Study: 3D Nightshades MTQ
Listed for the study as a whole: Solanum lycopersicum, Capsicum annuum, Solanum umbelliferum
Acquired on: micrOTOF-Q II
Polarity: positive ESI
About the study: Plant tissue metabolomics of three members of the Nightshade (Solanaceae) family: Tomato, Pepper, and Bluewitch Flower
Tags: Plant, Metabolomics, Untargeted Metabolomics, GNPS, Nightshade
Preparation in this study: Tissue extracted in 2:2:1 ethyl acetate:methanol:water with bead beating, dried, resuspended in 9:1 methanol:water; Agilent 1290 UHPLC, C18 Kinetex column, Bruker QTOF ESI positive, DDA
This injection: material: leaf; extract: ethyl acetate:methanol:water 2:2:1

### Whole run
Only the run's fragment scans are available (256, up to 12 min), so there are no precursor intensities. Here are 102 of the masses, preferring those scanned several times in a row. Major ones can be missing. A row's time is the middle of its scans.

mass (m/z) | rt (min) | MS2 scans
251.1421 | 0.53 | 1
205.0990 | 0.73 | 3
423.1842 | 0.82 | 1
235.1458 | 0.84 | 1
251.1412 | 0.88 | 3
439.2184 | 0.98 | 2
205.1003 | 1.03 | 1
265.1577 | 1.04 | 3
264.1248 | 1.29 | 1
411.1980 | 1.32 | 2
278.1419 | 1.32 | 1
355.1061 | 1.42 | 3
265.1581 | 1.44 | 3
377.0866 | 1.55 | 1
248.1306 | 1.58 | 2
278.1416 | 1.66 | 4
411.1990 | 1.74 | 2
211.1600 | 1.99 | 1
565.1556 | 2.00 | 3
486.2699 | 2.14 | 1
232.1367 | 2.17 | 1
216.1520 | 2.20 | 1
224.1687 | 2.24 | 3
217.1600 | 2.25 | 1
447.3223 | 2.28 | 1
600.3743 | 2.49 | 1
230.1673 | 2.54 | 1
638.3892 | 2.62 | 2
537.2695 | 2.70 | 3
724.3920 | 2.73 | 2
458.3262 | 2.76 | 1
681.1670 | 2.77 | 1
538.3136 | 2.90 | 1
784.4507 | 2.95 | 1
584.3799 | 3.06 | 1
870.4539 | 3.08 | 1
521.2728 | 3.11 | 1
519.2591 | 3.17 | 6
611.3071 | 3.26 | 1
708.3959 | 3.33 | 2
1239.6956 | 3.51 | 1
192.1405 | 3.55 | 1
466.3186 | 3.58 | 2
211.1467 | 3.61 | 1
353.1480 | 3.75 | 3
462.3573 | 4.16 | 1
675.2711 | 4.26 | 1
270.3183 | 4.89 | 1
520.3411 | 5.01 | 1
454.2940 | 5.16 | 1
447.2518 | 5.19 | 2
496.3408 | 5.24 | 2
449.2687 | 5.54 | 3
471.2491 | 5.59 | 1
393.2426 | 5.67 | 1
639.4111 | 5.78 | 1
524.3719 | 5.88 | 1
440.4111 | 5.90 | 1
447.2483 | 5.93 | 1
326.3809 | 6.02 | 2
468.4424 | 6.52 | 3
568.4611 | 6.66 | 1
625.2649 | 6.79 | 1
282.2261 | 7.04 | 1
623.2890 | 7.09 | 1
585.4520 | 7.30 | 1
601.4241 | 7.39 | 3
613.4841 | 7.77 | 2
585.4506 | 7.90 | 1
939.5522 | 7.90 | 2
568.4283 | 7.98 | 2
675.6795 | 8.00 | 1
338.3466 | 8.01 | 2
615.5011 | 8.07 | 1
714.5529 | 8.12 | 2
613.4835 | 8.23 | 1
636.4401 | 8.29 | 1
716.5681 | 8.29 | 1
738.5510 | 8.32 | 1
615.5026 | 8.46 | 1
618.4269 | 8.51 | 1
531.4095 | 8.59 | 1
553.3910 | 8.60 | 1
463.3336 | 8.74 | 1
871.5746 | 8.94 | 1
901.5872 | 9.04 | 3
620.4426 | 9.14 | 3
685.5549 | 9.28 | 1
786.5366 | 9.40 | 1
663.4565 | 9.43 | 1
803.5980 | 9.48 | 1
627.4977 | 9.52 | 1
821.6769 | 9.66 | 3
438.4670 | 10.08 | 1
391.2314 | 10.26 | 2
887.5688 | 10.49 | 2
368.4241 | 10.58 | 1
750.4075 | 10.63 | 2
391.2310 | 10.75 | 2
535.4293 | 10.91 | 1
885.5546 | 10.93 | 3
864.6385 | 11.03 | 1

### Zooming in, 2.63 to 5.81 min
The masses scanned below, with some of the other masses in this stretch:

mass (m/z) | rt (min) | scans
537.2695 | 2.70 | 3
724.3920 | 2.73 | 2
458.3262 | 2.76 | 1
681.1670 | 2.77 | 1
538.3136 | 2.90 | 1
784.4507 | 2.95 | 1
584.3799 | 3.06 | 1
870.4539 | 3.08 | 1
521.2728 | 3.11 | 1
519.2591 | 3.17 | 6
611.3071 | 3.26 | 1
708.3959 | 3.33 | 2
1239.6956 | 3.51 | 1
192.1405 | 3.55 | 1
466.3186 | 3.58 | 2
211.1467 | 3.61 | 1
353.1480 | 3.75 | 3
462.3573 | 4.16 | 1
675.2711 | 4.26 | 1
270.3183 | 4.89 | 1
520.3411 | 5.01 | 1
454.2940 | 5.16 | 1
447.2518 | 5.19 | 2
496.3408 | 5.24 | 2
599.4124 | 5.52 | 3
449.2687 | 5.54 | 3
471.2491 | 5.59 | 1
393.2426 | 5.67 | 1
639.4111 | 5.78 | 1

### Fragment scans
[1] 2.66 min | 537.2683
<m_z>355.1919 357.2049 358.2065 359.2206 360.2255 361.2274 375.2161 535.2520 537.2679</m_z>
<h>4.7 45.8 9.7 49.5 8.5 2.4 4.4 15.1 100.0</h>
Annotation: Likely formula C26H42O10 ([M+Na]+, ion C26H42NaO10+). Estimated probability 0.86.
Peak assignments:
537.2679 C26H42NaO10+ precursor
357.2049 C20H30NaO4+
355.1919 C20H28NaO4+

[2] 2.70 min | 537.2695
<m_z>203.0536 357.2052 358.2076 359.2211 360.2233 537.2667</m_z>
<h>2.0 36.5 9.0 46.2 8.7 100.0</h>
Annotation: Likely formula C26H42O10 ([M+Na]+, ion C26H42NaO10+). Estimated probability 0.86.
Peak assignments:
537.2667 C26H42NaO10+ precursor
357.2052 C20H30NaO4+

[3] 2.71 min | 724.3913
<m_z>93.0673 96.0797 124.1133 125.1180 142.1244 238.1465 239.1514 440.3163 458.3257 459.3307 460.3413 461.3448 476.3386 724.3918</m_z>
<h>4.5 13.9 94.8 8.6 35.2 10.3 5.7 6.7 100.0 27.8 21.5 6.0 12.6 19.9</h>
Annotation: Ion formula probably C37H58NO13+. Estimated probability 0.58.
Peak assignments:
724.3918 C37H58NO13+ precursor
476.3386 C28H46NO5+
460.3413 C28H46NO4+
458.3257 C28H44NO4+
440.3163 C28H42NO3+
238.1465 C13H20NO3+
142.1244 C8H16NO+
124.1133 C8H14N+
96.0797 C6H10N+

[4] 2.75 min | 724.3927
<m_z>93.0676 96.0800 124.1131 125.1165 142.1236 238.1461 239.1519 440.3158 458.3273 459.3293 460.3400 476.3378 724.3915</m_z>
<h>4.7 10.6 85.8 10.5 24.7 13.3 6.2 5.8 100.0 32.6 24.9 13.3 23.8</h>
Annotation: Ion formula probably C37H58NO13+. Estimated probability 0.58.
Peak assignments:
724.3915 C37H58NO13+ precursor
476.3378 C28H46NO5+
460.3400 C28H46NO4+
458.3273 C28H44NO4+
440.3158 C28H42NO3+
238.1461 C13H20NO3+
142.1236 C8H16NO+
124.1131 C8H14N+
96.0800 C6H10N+

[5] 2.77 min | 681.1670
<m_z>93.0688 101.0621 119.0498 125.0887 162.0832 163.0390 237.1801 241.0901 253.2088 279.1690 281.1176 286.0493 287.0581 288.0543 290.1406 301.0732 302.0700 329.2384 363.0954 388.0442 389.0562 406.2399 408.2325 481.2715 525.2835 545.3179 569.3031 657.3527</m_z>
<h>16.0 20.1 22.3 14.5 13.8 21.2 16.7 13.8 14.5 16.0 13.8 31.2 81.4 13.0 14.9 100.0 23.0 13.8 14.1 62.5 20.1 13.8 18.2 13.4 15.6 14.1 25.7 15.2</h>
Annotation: Ion formula probably C30H33O18+. Estimated probability 0.78.
Peak assignments:
389.0562 C11H17O15+
363.0954 C14H19O11+
281.1176 C18H17O3+
241.0901 C8H17O8+
163.0390 C9H7O3+
119.0498 C8H7O+
93.0688 C7H9+

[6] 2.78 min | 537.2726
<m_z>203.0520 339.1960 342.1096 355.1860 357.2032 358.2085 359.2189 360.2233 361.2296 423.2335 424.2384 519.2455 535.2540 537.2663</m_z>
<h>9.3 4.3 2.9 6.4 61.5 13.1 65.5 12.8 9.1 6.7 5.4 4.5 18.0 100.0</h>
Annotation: Likely formula C26H42O10 ([M+Na]+, ion C26H42NaO10+). Estimated probability 0.84.
Peak assignments:
537.2663 C26H42NaO10+ precursor
357.2032 C20H30NaO4+
355.1860 C20H28NaO4+
339.1960 C20H28NaO3+
203.0520 C6H12NaO6+

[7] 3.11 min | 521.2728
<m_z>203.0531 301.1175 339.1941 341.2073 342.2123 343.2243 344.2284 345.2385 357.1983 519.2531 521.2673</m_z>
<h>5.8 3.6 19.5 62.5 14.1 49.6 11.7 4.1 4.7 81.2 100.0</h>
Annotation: Ion formula probably C26H42NaO9+. Estimated probability 0.64.
Peak assignments:
521.2673 C26H42NaO9+ precursor
345.2385 C20H34NaO3+
341.2073 C20H30NaO3+
339.1941 C20H28NaO3+

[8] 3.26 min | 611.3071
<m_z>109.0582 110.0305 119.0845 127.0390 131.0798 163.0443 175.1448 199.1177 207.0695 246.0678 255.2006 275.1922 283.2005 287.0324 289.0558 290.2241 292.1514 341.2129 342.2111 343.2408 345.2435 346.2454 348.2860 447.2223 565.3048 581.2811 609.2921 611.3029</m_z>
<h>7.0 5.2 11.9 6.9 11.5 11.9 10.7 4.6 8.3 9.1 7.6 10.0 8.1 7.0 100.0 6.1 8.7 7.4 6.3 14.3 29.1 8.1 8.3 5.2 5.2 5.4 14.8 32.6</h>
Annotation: Likely formula C29H48O12 ([M+Na]+, ion C29H48NaO12+). Estimated probability 0.83. Class: Prenol lipids. A better scan would help confirm this.
Peak assignments:
611.3029 C29H48NaO12+ precursor
565.3048 C28H46NaO10+
343.2408 C26H31+
341.2129 C20H30NaO3+
283.2005 C18H28NaO+
127.0390 C6H7O3+

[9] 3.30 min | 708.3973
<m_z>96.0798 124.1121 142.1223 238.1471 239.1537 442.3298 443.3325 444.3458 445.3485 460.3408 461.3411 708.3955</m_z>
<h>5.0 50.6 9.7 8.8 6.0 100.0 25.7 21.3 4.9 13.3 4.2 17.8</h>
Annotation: Ion formula probably C37H58NO12+. Estimated probability 0.54.
Peak assignments:
708.3955 C37H58NO12+ precursor
461.3411 C32H45O2+
460.3408 C28H46NO4+
444.3458 C28H46NO3+
442.3298 C28H44NO3+
142.1223 C8H16NO+
124.1121 C8H14N+
96.0798 C6H10N+

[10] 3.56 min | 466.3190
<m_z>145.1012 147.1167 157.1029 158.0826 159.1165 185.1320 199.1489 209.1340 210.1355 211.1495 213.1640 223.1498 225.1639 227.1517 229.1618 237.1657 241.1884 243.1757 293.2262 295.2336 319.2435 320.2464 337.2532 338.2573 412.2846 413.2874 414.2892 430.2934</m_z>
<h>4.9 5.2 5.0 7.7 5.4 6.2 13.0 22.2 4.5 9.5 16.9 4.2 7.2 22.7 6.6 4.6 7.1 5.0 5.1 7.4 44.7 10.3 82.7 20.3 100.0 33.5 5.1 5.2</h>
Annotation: [M+H]+ of C26H43NO6; best candidate, uncertain: glycocholic acid, CC(CCC(=O)NCC(=O)O)C1CCC2C3C(O)CC4CC(O)CCC4(C)C3CC(O)C12C. Estimated probability 0.57. Class: Steroids and steroid derivatives.
Structure candidates for C26H43NO6 [M+H]+, most likely first:
glycocholic acid, CC(CCC(=O)NCC(=O)O)C1CCC2C3C(O)CC4CC(O)CCC4(C)C3CC(O)C12C 57%
CC(CCC(=O)NCC(=O)O)C1CCC2C3(O)CCC4CC(O)CCC4(C)C3CC(O)C12C 6%
not listed 37%
Peak assignments:
430.2934 C26H40NO4+
412.2846 C26H38NO3+
337.2532 C24H33O+
319.2435 C24H31+
243.1757 C17H23O+
237.1657 C18H21+
225.1639 C17H21+
223.1498 C17H19+
213.1640 C16H21+
211.1495 C16H19+
209.1340 C16H17+
199.1489 C15H19+
185.1320 C14H17+
159.1165 C12H15+
158.0826 C7H12NO3+
157.1029 C12H13+
147.1167 C11H15+
145.1012 C11H13+

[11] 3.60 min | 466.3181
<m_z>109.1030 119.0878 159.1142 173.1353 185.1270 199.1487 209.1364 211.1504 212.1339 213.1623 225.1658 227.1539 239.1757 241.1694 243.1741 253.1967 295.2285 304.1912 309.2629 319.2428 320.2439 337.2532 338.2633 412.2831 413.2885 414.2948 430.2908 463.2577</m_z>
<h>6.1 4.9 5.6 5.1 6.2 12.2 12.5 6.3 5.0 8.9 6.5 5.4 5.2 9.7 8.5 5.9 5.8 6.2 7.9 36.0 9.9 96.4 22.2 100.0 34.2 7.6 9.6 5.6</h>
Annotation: [M+H]+ of C26H43NO6; best candidate, uncertain: glycocholic acid, CC(CCC(=O)NCC(=O)O)C1CCC2C3C(O)CC4CC(O)CCC4(C)C3CC(O)C12C. Estimated probability 0.54. Class: Steroids and steroid derivatives.
Structure candidates for C26H43NO6 [M+H]+, most likely first:
glycocholic acid, CC(CCC(=O)NCC(=O)O)C1CCC2C3C(O)CC4CC(O)CCC4(C)C3CC(O)C12C 54%
CC(CCC(=O)NCC(=O)O)C1CCC2C3(O)CCC4CC(O)CCC4(C)C3CC(O)C12C 6%
not listed 40%
Peak assignments:
430.2908 C26H40NO4+
412.2831 C26H38NO3+
337.2532 C24H33O+
319.2428 C24H31+
304.1912 C18H26NO3+
295.2285 C18H31O3+
253.1967 C19H25+
243.1741 C17H23O+
225.1658 C17H21+
213.1623 C16H21+
211.1504 C16H19+
209.1364 C9H21O5+
199.1487 C15H19+
109.1030 C8H13+

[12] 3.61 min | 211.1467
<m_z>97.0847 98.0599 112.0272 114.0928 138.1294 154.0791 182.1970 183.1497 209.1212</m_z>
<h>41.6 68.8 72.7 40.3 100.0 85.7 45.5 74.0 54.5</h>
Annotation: [M+H]+ of C11H18N2O2; a weak lead is Cyclo(proline-leucine), CC(C)CC1NC(=O)C2CCCN2C1=O or something close to it. Estimated probability 0.55.
Peak assignments:
183.1497 C10H19N2O+
138.1294 C9H16N+
114.0928 C6H12NO+
98.0599 C5H8NO+

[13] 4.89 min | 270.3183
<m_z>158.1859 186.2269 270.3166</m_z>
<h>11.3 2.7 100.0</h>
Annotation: Ion formula C18H40N+; adduct and structure open. A better scan would help confirm this.

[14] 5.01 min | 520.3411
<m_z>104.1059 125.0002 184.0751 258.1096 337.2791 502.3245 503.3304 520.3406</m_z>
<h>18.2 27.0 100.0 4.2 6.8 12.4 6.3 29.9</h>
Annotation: Likely formula C26H50NO7P ([M+H]+, ion C26H51NO7P+). Estimated probability 0.98. Class: Glycerophospholipids.
Peak assignments:
520.3406 C26H51NO7P+ precursor
502.3245 C26H49NO6P+
125.0002 C2H6O4P+
104.1059 C5H14NO+

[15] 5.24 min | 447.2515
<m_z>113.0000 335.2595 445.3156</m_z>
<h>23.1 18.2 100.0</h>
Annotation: Ion formula C22H40O7P+; adduct and structure open. A better scan would help confirm this. Some main peaks are unassigned, so the spectrum may be mixed.

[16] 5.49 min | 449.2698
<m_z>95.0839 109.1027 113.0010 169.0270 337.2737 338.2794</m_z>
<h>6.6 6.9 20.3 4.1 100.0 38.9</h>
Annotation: [M+H]+ of C22H41O7P; a weak lead is CCCCCC=CCC=CCCCCCCCC(=O)OCC(O)COP(=O)(O)OC or something close to it. Estimated probability 0.58. Class: Glycerophospholipids.
Peak assignments:
337.2737 C21H37O3+
113.0010 CH6O4P+
109.1027 C8H13+
95.0839 C7H11+

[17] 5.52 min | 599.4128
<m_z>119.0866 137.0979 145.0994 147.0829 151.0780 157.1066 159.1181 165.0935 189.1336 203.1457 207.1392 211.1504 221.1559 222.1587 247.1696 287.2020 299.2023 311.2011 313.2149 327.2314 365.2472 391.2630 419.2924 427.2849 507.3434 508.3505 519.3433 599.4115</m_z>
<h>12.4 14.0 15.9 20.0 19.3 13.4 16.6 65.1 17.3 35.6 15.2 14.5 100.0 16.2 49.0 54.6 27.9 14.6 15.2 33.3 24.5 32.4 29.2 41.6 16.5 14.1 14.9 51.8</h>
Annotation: Ion formula probably C40H55O4+. Estimated probability 0.76. Class: Prenol lipids.
Peak assignments:
599.4115 C40H55O4+ precursor
519.3433 C34H47O4+
507.3434 C33H47O4+
427.2849 C27H39O4+
419.2924 C29H39O2+
391.2630 C27H35O2+
365.2472 C25H33O2+
327.2314 C22H31O2+
313.2149 C21H29O2+
311.2011 C21H27O2+
299.2023 C20H27O2+
287.2020 C19H27O2+
247.1696 C16H23O2+
221.1559 C14H21O2+
211.1504 C16H19+
207.1392 C13H19O2+
159.1181 C12H15+
145.0994 C11H13+
137.0979 C9H13O+
119.0866 C9H11+

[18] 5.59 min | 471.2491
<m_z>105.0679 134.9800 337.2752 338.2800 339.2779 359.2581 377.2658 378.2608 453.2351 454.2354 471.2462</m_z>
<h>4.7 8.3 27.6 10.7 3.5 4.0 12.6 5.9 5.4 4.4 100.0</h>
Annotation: Comes out with scan 16, and the two masses fit one molecule, C22H41O7P, as [M+H]+ there and [M+Na]+ here. So this ion is probably C22H41NaO7P+.
Structure candidates for C22H41O7P [M+Na]+, most likely first:
CCCCCC=CCC=CCCCCCCCC(=O)OCC(O)COP(=O)(O)OC 48%
CCCCCC=CCC=CCCCCCCCC(=O)OC(CO)COP(=O)(O)OC (in silico) 6%
not listed 46%
Peak assignments:
471.2462 C22H41NaO7P+ precursor
453.2351 C22H39NaO6P+
377.2658 C21H38NaO4+
359.2581 C21H36NaO3+
134.9800 CH5NaO4P+

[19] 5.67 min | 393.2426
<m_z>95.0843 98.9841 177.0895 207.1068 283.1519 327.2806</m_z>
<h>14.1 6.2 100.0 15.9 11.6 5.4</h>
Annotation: Ion formula probably C19H38O6P+. A better scan would help confirm this. Estimated probability 0.74.
Peak assignments:
177.0895 C11H13O2+
98.9841 H4O4P+
95.0843 C7H11+

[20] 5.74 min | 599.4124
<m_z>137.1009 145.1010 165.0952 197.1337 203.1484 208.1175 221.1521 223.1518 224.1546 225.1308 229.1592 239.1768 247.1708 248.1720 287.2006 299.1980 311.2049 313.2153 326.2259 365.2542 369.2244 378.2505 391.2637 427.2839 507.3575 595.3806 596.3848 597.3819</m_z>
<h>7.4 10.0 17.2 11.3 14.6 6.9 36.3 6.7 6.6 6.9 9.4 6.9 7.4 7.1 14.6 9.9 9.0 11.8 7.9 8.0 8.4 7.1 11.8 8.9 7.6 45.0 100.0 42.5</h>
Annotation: Ion formula probably C40H55O4+. A better scan would help confirm this.

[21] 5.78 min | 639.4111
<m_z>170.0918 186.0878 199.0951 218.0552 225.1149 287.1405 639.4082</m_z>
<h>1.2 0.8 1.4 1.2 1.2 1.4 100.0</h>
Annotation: [M+Na]+ of C33H60O10; best candidate, uncertain: Nonoxynol-9, CCCCCCCCCc1ccc(OCCOCCOCCOCCOCCOCCOCCOCCOCCO)cc1. This ion alone may not settle the call. Estimated probability 0.53.
Peak assignments:
639.4082 C33H60NaO10+ precursor
225.1149 C12H17O4+

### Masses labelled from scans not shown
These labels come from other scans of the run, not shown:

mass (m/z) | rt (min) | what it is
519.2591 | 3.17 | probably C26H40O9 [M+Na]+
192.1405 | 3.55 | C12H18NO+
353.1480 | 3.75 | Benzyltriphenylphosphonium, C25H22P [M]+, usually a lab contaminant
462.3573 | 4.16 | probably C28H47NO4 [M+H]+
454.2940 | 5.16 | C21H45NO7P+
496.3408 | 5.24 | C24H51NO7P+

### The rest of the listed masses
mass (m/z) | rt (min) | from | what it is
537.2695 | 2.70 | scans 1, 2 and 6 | probably C26H42O10 [M+Na]+
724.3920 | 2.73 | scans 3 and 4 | tentatively C37H58NO13+
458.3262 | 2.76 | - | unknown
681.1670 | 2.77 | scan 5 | tentatively C30H33O18+
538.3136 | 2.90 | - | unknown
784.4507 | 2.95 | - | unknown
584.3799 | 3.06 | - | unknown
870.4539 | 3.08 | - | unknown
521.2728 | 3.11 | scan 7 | tentatively C26H42NaO9+
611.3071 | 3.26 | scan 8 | probably C29H48O12 [M+Na]+
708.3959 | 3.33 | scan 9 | tentatively C37H58NO12+
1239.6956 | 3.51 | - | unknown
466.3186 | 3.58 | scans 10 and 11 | tentatively glycocholic acid, C26H43NO6 [M+H]+
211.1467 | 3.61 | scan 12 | tentatively Cyclo(proline-leucine) or an isomer, C11H18N2O2 [M+H]+
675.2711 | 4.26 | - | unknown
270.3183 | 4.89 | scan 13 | probably C18H40N+
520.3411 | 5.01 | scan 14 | probably C26H50NO7P [M+H]+
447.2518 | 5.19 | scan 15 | probably C22H40O7P+ (the spectrum may be mixed)
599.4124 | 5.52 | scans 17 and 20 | tentatively C40H55O4+
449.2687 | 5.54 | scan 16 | tentatively CCCCCC=CCC=CCCCCCCCC(=O)OCC(O)COP(=O)(O)OC or an isomer, C22H41O7P [M+H]+
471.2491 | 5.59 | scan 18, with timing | probably [M+Na]+ of the molecule that gives 449.2687 (tentatively CCCCCC=CCC=CCCCCCCCC(=O)OCC(O)COP(=O)(O)OC or an isomer)
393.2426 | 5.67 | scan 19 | tentatively C19H38O6P+
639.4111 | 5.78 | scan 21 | tentatively Nonoxynol-9, C33H60O10 [M+Na]+, usually a lab contaminant

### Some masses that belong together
- At 5.54 min, 2 masses probably come from one molecule, tentatively CCCCCC=CCC=CCCCCCCCC(=O)OCC(O)COP(=O)(O)OC or an isomer (C22H41O7P): 449.2687 [M+H]+ and 471.2491 [M+Na]+.